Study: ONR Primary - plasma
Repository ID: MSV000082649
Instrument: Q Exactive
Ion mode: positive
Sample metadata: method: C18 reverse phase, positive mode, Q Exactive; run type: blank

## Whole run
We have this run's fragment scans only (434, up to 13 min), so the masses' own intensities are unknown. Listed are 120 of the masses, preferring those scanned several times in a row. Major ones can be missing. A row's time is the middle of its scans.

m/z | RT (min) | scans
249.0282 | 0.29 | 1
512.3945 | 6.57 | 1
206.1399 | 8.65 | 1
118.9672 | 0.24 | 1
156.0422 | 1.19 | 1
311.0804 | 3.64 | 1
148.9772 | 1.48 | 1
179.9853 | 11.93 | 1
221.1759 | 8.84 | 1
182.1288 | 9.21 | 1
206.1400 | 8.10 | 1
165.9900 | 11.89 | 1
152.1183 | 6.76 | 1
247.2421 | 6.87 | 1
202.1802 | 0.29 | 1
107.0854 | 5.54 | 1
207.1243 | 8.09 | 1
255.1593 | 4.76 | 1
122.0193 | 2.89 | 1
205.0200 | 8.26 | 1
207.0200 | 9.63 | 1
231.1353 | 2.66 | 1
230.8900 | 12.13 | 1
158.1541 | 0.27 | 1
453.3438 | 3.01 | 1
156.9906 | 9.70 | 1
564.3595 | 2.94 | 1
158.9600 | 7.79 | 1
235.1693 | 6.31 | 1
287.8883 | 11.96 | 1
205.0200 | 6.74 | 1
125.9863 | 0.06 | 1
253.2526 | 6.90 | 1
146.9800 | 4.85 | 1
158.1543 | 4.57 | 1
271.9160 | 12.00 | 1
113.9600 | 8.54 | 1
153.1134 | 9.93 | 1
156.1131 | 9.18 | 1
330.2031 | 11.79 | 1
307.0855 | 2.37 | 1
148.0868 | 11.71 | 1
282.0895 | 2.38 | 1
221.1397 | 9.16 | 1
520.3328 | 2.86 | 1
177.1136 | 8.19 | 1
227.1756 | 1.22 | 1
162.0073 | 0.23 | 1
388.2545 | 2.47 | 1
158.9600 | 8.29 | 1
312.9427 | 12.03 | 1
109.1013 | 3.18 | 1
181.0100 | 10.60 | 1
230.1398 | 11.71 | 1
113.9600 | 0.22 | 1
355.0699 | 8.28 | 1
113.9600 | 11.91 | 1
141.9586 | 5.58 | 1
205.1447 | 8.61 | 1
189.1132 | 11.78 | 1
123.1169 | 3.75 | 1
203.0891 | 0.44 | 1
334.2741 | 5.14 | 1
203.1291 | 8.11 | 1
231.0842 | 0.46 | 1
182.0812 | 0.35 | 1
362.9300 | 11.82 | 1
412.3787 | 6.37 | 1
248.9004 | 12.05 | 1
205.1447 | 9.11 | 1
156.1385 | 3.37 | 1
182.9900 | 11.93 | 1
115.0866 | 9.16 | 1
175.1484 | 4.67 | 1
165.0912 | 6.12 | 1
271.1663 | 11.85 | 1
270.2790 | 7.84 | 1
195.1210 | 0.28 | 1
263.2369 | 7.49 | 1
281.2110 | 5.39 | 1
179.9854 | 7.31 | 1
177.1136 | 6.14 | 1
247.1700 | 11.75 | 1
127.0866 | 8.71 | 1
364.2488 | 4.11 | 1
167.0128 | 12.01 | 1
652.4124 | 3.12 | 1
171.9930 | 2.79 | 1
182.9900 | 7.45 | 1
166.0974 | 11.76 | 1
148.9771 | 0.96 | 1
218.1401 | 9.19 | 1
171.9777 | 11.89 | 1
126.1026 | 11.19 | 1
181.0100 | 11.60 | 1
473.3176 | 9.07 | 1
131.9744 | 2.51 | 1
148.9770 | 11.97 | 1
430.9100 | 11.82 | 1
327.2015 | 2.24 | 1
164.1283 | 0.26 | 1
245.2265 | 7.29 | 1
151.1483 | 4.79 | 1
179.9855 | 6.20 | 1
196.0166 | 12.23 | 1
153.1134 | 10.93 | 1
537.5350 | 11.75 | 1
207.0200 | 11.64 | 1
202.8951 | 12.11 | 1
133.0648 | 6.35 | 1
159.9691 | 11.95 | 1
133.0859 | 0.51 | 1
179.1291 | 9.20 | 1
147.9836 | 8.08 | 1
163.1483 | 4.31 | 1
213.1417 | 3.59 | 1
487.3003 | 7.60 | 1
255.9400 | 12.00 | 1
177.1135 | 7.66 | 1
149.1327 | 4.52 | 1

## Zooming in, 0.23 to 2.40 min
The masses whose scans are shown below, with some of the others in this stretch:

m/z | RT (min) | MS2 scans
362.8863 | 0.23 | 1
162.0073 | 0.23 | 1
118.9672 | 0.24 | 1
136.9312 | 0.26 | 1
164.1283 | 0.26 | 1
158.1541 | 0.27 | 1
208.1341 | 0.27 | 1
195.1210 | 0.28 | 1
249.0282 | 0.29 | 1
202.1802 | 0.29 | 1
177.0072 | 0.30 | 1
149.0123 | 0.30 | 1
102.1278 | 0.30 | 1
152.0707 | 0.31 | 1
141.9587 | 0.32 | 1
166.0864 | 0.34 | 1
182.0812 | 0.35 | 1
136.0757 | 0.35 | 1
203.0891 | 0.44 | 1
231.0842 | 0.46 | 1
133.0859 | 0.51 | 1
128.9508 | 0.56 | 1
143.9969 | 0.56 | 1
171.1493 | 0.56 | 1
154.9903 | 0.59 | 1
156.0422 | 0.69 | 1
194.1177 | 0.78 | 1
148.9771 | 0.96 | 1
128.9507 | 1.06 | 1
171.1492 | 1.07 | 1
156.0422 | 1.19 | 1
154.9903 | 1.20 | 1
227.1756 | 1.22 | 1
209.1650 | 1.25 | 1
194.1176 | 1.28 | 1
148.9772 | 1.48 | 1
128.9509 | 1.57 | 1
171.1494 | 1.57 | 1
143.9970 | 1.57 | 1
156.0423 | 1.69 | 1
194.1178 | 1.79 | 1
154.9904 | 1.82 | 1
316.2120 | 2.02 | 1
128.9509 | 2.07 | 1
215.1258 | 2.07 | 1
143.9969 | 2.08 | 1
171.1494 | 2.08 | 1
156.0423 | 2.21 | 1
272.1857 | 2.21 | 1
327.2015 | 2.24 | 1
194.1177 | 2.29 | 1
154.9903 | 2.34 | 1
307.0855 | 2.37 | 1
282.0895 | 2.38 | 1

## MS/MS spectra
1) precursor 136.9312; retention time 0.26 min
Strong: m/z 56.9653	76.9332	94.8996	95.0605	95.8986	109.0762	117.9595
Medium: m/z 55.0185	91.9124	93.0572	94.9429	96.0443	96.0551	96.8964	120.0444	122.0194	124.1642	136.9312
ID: Precursor loses HPO3 to 56.9653.

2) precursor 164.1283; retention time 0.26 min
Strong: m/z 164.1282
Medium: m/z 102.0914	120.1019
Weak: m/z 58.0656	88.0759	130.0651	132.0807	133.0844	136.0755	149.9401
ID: [M]+ of C7H18NO3, probably tris(2-hydroxyethyl)-methylazanium, C[N+](CCO)(CCO)CCO.
Fragment ions: 58.0656 C3H8N+ (C4H10O3 lost) | 102.0914 C5H12NO+ (C2H6O2 lost) | 120.1019 C5H14NO2+ (C2H4O lost) | 164.1282 precursor
Chance of each structure for C7H18NO3 [M]+: tris(2-hydroxyethyl)-methylazanium, C[N+](CCO)(CCO)CCO 0.73 | something else 0.27

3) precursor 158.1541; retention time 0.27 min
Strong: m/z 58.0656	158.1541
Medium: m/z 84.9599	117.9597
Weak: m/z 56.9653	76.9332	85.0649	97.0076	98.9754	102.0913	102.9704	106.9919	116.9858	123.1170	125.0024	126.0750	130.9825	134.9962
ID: C9H20NO+; most likely C9H19NO as [M+H]+. No structure assigned.

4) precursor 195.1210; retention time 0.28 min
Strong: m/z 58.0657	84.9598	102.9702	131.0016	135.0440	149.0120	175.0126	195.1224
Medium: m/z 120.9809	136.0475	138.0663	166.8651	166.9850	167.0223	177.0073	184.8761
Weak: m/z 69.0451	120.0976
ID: Fragments with one fitting formula: 58.0657 C3H8N+.

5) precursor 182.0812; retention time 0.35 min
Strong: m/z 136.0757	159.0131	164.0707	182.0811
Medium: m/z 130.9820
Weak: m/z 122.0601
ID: [M+H]+ of C9H11NO3; best candidate, uncertain: CCNc1c(O)cccc1C(=O)O.
Fragment ions: 122.0601 C7H8NO+ (C2H4O2 lost) | 136.0757 C8H10NO+ (CH2O2 lost) | 164.0707 C9H10NO2+ (H2O lost) | 182.0811 precursor
Chance of each structure for C9H11NO3 [M+H]+: CCNc1c(O)cccc1C(=O)O 0.68 | 3-(6-methoxy-2-pyridinyl)propanoic acid, COc1cccc(CCC(=O)O)n1 0.03 | something else 0.29

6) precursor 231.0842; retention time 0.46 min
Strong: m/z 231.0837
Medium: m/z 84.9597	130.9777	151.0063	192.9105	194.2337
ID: Best ion formula, uncertain: C8H16NaO6+. This scan alone may not settle the call.

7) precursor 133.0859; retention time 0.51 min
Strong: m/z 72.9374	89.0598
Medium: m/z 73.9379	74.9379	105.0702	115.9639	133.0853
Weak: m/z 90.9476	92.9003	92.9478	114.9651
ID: [M+H]+ of C6H12O3; best candidate, uncertain: Paraldehyde, CC1OC(C)OC(C)O1.
Fragment ions: 89.0598 C4H9O2+ (C2H4O lost) | 133.0853 precursor
Chance of each structure for C6H12O3 [M+H]+: Paraldehyde, CC1OC(C)OC(C)O1 0.56 | 9-Crown-3, C1COCCOCCO1 0.19 | something else 0.25

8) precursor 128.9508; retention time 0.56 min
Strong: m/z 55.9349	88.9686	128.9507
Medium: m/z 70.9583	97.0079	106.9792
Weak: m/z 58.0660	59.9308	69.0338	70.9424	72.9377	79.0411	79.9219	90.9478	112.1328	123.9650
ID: Reads as inorganic or metal-containing ion.

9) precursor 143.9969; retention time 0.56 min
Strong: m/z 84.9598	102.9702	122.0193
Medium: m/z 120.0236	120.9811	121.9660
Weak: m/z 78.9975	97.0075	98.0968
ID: Reads as inorganic or metal-containing ion. This scan alone may not settle the call.

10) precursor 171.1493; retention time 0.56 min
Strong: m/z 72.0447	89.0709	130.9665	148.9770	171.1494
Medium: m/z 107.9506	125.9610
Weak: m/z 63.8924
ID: Best ion formula, uncertain: C9H19N2O+.

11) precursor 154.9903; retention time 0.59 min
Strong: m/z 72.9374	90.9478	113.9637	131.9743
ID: Reads as inorganic or metal-containing ion.

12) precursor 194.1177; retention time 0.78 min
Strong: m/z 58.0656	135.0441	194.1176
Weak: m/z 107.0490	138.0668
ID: [M]+ of C11H16NO2; best candidate, uncertain: (4-carboxyphenyl)methyl-trimethylazanium, C[N+](C)(C)Cc1ccc(C(=O)O)cc1.
Fragment ions: 58.0656 C3H8N+ (C8H8O2 lost) | 107.0490 C7H7O+ (C4H9NO lost) | 135.0441 C8H7O2+ (C3H9N lost) | 194.1176 precursor
Chance of each structure for C11H16NO2 [M]+: (4-carboxyphenyl)methyl-trimethylazanium, C[N+](C)(C)Cc1ccc(C(=O)O)cc1 0.58 | (3-carboxyphenyl)methyl-trimethylazanium, C[N+](C)(C)Cc1cccc(C(=O)O)c1 0.06 | something else 0.36

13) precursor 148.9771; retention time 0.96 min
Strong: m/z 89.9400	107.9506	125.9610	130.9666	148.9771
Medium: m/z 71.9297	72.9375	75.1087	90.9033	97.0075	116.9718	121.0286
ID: Reads as inorganic or metal-containing ion.

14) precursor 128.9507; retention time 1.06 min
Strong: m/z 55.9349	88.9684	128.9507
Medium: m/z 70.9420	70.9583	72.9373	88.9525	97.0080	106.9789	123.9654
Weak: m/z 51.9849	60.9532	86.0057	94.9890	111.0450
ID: Reads as inorganic or metal-containing ion.

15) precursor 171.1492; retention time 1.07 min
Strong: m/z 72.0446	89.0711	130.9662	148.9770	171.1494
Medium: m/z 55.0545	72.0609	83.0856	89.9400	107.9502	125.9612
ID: Best ion formula, uncertain: C9H19N2O+.

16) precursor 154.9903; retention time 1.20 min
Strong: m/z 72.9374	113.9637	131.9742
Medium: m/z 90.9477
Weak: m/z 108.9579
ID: Reads as inorganic or metal-containing ion.

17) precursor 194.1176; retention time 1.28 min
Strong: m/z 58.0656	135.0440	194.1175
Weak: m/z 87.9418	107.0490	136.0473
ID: [M]+ of C11H16NO2; best candidate, uncertain: (4-carboxyphenyl)methyl-trimethylazanium, C[N+](C)(C)Cc1ccc(C(=O)O)cc1.
Fragment ions: 58.0656 C3H8N+ (C8H8O2 lost) | 107.0490 C7H7O+ (C4H9NO lost) | 135.0440 C8H7O2+ (C3H9N lost) | 194.1175 precursor
Chance of each structure for C11H16NO2 [M]+: (4-carboxyphenyl)methyl-trimethylazanium, C[N+](C)(C)Cc1ccc(C(=O)O)cc1 0.58 | (3-carboxyphenyl)methyl-trimethylazanium, C[N+](C)(C)Cc1cccc(C(=O)O)c1 0.06 | something else 0.36

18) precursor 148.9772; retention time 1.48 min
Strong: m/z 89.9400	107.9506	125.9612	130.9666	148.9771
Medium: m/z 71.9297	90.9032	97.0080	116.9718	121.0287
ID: Reads as inorganic or metal-containing ion.

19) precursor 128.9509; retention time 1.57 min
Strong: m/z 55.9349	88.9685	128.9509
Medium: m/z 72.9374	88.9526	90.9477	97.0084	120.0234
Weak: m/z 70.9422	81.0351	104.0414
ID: Reads as inorganic or metal-containing ion.

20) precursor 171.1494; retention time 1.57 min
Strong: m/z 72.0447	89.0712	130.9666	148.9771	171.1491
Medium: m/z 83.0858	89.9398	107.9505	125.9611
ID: Best ion formula, uncertain: C9H19N2O+.

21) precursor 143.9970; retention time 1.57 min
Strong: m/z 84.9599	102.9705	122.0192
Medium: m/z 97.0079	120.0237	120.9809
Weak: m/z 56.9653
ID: Reads as inorganic or metal-containing ion. This scan alone may not settle the call.

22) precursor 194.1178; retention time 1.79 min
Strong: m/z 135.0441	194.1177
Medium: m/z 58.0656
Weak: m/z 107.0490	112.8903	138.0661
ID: [M]+ of C11H16NO2; best candidate, uncertain: (4-carboxyphenyl)methyl-trimethylazanium, C[N+](C)(C)Cc1ccc(C(=O)O)cc1.
Fragment ions: 58.0656 C3H8N+ (C8H8O2 lost) | 135.0441 C8H7O2+ (C3H9N lost) | 194.1177 precursor
Chance of each structure for C11H16NO2 [M]+: (4-carboxyphenyl)methyl-trimethylazanium, C[N+](C)(C)Cc1ccc(C(=O)O)cc1 0.58 | (3-carboxyphenyl)methyl-trimethylazanium, C[N+](C)(C)Cc1cccc(C(=O)O)c1 0.06 | something else 0.36

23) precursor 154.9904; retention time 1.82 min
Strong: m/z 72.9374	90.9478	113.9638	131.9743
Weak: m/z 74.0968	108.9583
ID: Reads as inorganic or metal-containing ion.

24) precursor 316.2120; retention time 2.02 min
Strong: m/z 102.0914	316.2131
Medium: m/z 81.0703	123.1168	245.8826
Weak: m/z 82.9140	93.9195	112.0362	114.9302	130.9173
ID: C16H30NO5+; most likely C16H29NO5 as [M+H]+. No structure assigned.
Fragment ions: 81.0703 C6H9+ | 102.0914 C5H12NO+ | 123.1168 C9H15+ (C7H15NO5 lost) | 316.2131 precursor
Chance of each structure for C16H29NO5 [M+H]+: COC(=O)CCC(=O)OCCN1C(C)(C)CC(O)CC1(C)C 0.11 | CC1(C)CC(OC(=O)CCCC(=O)O)CC(C)(C)N1CCO (in silico) 0.03 | COC(=O)CCC(=O)OC1CC(C)(C)N(CCO)C(C)(C)C1 (in silico) 0.03 | something else 0.83

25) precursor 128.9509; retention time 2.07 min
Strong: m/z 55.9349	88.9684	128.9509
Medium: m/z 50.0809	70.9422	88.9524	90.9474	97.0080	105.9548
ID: Reads as inorganic or metal-containing ion.

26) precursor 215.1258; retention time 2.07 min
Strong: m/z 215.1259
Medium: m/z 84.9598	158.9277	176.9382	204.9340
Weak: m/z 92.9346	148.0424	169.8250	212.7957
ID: Reads as inorganic or metal-containing ion. This scan alone may not settle the call.

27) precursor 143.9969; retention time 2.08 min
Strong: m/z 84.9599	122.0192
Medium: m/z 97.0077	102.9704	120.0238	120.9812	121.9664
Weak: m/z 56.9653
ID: Reads as inorganic or metal-containing ion. This scan alone may not settle the call.

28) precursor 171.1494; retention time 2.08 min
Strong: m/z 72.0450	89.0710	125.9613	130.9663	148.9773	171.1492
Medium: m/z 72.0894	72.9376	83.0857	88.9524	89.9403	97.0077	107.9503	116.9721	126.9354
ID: Best ion formula, uncertain: C9H19N2O+.

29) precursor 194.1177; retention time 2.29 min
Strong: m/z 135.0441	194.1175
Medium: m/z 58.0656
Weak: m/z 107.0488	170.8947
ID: [M]+ of C11H16NO2; best candidate, uncertain: (4-carboxyphenyl)methyl-trimethylazanium, C[N+](C)(C)Cc1ccc(C(=O)O)cc1.
Fragment ions: 58.0656 C3H8N+ (C8H8O2 lost) | 135.0441 C8H7O2+ (C3H9N lost) | 194.1175 precursor
Chance of each structure for C11H16NO2 [M]+: (4-carboxyphenyl)methyl-trimethylazanium, C[N+](C)(C)Cc1ccc(C(=O)O)cc1 0.58 | (3-carboxyphenyl)methyl-trimethylazanium, C[N+](C)(C)Cc1cccc(C(=O)O)c1 0.06 | something else 0.36

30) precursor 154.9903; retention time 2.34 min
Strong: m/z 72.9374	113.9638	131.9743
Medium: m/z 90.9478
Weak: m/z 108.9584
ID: Reads as inorganic or metal-containing ion.

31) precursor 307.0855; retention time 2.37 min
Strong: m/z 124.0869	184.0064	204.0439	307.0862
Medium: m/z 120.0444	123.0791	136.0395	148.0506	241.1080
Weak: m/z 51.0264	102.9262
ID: [M+H]+ of C13H14N4O3S, probably Cc1cc(C)nc(NS(=O)(=O)c2ccc(NC=O)cc2)n1. Likely class: Benzene and substituted derivatives.
Fragment ions: 120.0444 C7H6NO+ from *c1ccc(NC=O)cc1 | 123.0791 C6H9N3+• | 124.0869 C6H10N3+ from *Nc1nc(C)cc(C)n1 | 136.0395 C7H6NO2+ (C6H9N3OS lost) | 148.0506 C7H6N3O+ (C6H9NO2S lost) | 184.0064 C7H6NO3S+ from *S(=O)(=O)c1ccc(NC=O)cc1 | 204.0439 C6H10N3O3S+ (C7H5N lost) | 241.1080 C13H13N4O+ (H2O2S lost) | 307.0862 precursor
Chance of each structure for C13H14N4O3S [M+H]+: Cc1cc(C)nc(NS(=O)(=O)c2ccc(NC=O)cc2)n1 0.72 | something else 0.28

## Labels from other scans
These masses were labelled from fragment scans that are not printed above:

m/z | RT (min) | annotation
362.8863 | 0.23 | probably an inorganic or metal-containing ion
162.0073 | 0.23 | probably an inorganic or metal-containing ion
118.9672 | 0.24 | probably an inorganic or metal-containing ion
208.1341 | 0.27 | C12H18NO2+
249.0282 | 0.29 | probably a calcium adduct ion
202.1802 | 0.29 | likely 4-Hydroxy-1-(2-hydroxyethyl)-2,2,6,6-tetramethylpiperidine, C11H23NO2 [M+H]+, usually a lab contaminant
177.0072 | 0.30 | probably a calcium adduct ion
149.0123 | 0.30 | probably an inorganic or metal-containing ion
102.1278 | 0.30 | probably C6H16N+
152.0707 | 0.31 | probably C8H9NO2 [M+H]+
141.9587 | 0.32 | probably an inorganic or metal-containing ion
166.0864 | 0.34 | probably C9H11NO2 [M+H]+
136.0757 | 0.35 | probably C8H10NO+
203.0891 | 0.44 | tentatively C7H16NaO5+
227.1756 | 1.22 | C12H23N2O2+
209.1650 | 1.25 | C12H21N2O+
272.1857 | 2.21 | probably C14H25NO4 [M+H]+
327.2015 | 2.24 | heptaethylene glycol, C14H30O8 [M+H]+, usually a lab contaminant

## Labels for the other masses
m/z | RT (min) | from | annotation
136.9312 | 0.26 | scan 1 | unknown
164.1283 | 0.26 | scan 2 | likely tris(2-hydroxyethyl)-methylazanium, C7H18NO3 [M]+, usually a lab contaminant
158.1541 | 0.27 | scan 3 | probably C9H19NO [M+H]+
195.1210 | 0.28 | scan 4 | unknown
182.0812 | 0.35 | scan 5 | tentatively CCNc1c(O)cccc1C(=O)O, C9H11NO3 [M+H]+
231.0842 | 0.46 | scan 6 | tentatively C8H16NaO6+
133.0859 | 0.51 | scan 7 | tentatively Paraldehyde, C6H12O3 [M+H]+
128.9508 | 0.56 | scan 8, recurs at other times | probably an inorganic or metal-containing ion (perhaps background, or a peak's tail)
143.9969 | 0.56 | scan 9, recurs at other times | probably an inorganic or metal-containing ion (perhaps background, or a peak's tail)
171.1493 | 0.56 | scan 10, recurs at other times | tentatively C9H19N2O+ (perhaps background, or a peak's tail)
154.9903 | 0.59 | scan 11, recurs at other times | probably an inorganic or metal-containing ion (perhaps background, or a peak's tail)
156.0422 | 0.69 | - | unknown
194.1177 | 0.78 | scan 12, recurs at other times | tentatively (4-carboxyphenyl)methyl-trimethylazanium, C11H16NO2 [M]+, usually a lab contaminant (perhaps background, or a peak's tail)
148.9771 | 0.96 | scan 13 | probably an inorganic or metal-containing ion
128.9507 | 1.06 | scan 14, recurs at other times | probably an inorganic or metal-containing ion (perhaps background, or a peak's tail)
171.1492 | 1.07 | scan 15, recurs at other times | tentatively C9H19N2O+ (perhaps background, or a peak's tail)
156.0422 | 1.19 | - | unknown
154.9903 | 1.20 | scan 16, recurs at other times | probably an inorganic or metal-containing ion (perhaps background, or a peak's tail)
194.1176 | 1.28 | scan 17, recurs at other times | tentatively (4-carboxyphenyl)methyl-trimethylazanium, C11H16NO2 [M]+, usually a lab contaminant (perhaps background, or a peak's tail)
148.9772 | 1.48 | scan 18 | probably an inorganic or metal-containing ion
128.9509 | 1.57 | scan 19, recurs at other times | probably an inorganic or metal-containing ion (perhaps background, or a peak's tail)
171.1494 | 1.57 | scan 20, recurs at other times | tentatively C9H19N2O+ (perhaps background, or a peak's tail)
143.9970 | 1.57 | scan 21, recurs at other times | probably an inorganic or metal-containing ion (perhaps background, or a peak's tail)
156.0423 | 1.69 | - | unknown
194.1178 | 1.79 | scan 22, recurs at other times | tentatively (4-carboxyphenyl)methyl-trimethylazanium, C11H16NO2 [M]+, usually a lab contaminant (perhaps background, or a peak's tail)
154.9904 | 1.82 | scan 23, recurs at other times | probably an inorganic or metal-containing ion (perhaps background, or a peak's tail)
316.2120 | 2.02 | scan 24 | probably C16H29NO5 [M+H]+
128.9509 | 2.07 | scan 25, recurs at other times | probably an inorganic or metal-containing ion (perhaps background, or a peak's tail)
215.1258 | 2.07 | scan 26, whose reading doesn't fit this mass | unknown
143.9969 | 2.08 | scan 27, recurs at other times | probably an inorganic or metal-containing ion (perhaps background, or a peak's tail)
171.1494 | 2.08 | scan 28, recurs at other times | tentatively C9H19N2O+ (perhaps background, or a peak's tail)
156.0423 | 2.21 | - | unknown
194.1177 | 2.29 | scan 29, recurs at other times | tentatively (4-carboxyphenyl)methyl-trimethylazanium, C11H16NO2 [M]+, usually a lab contaminant (perhaps background, or a peak's tail)
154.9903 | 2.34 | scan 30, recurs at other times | probably an inorganic or metal-containing ion (perhaps background, or a peak's tail)
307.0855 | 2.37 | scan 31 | likely Cc1cc(C)nc(NS(=O)(=O)c2ccc(NC=O)cc2)n1, C13H14N4O3S [M+H]+
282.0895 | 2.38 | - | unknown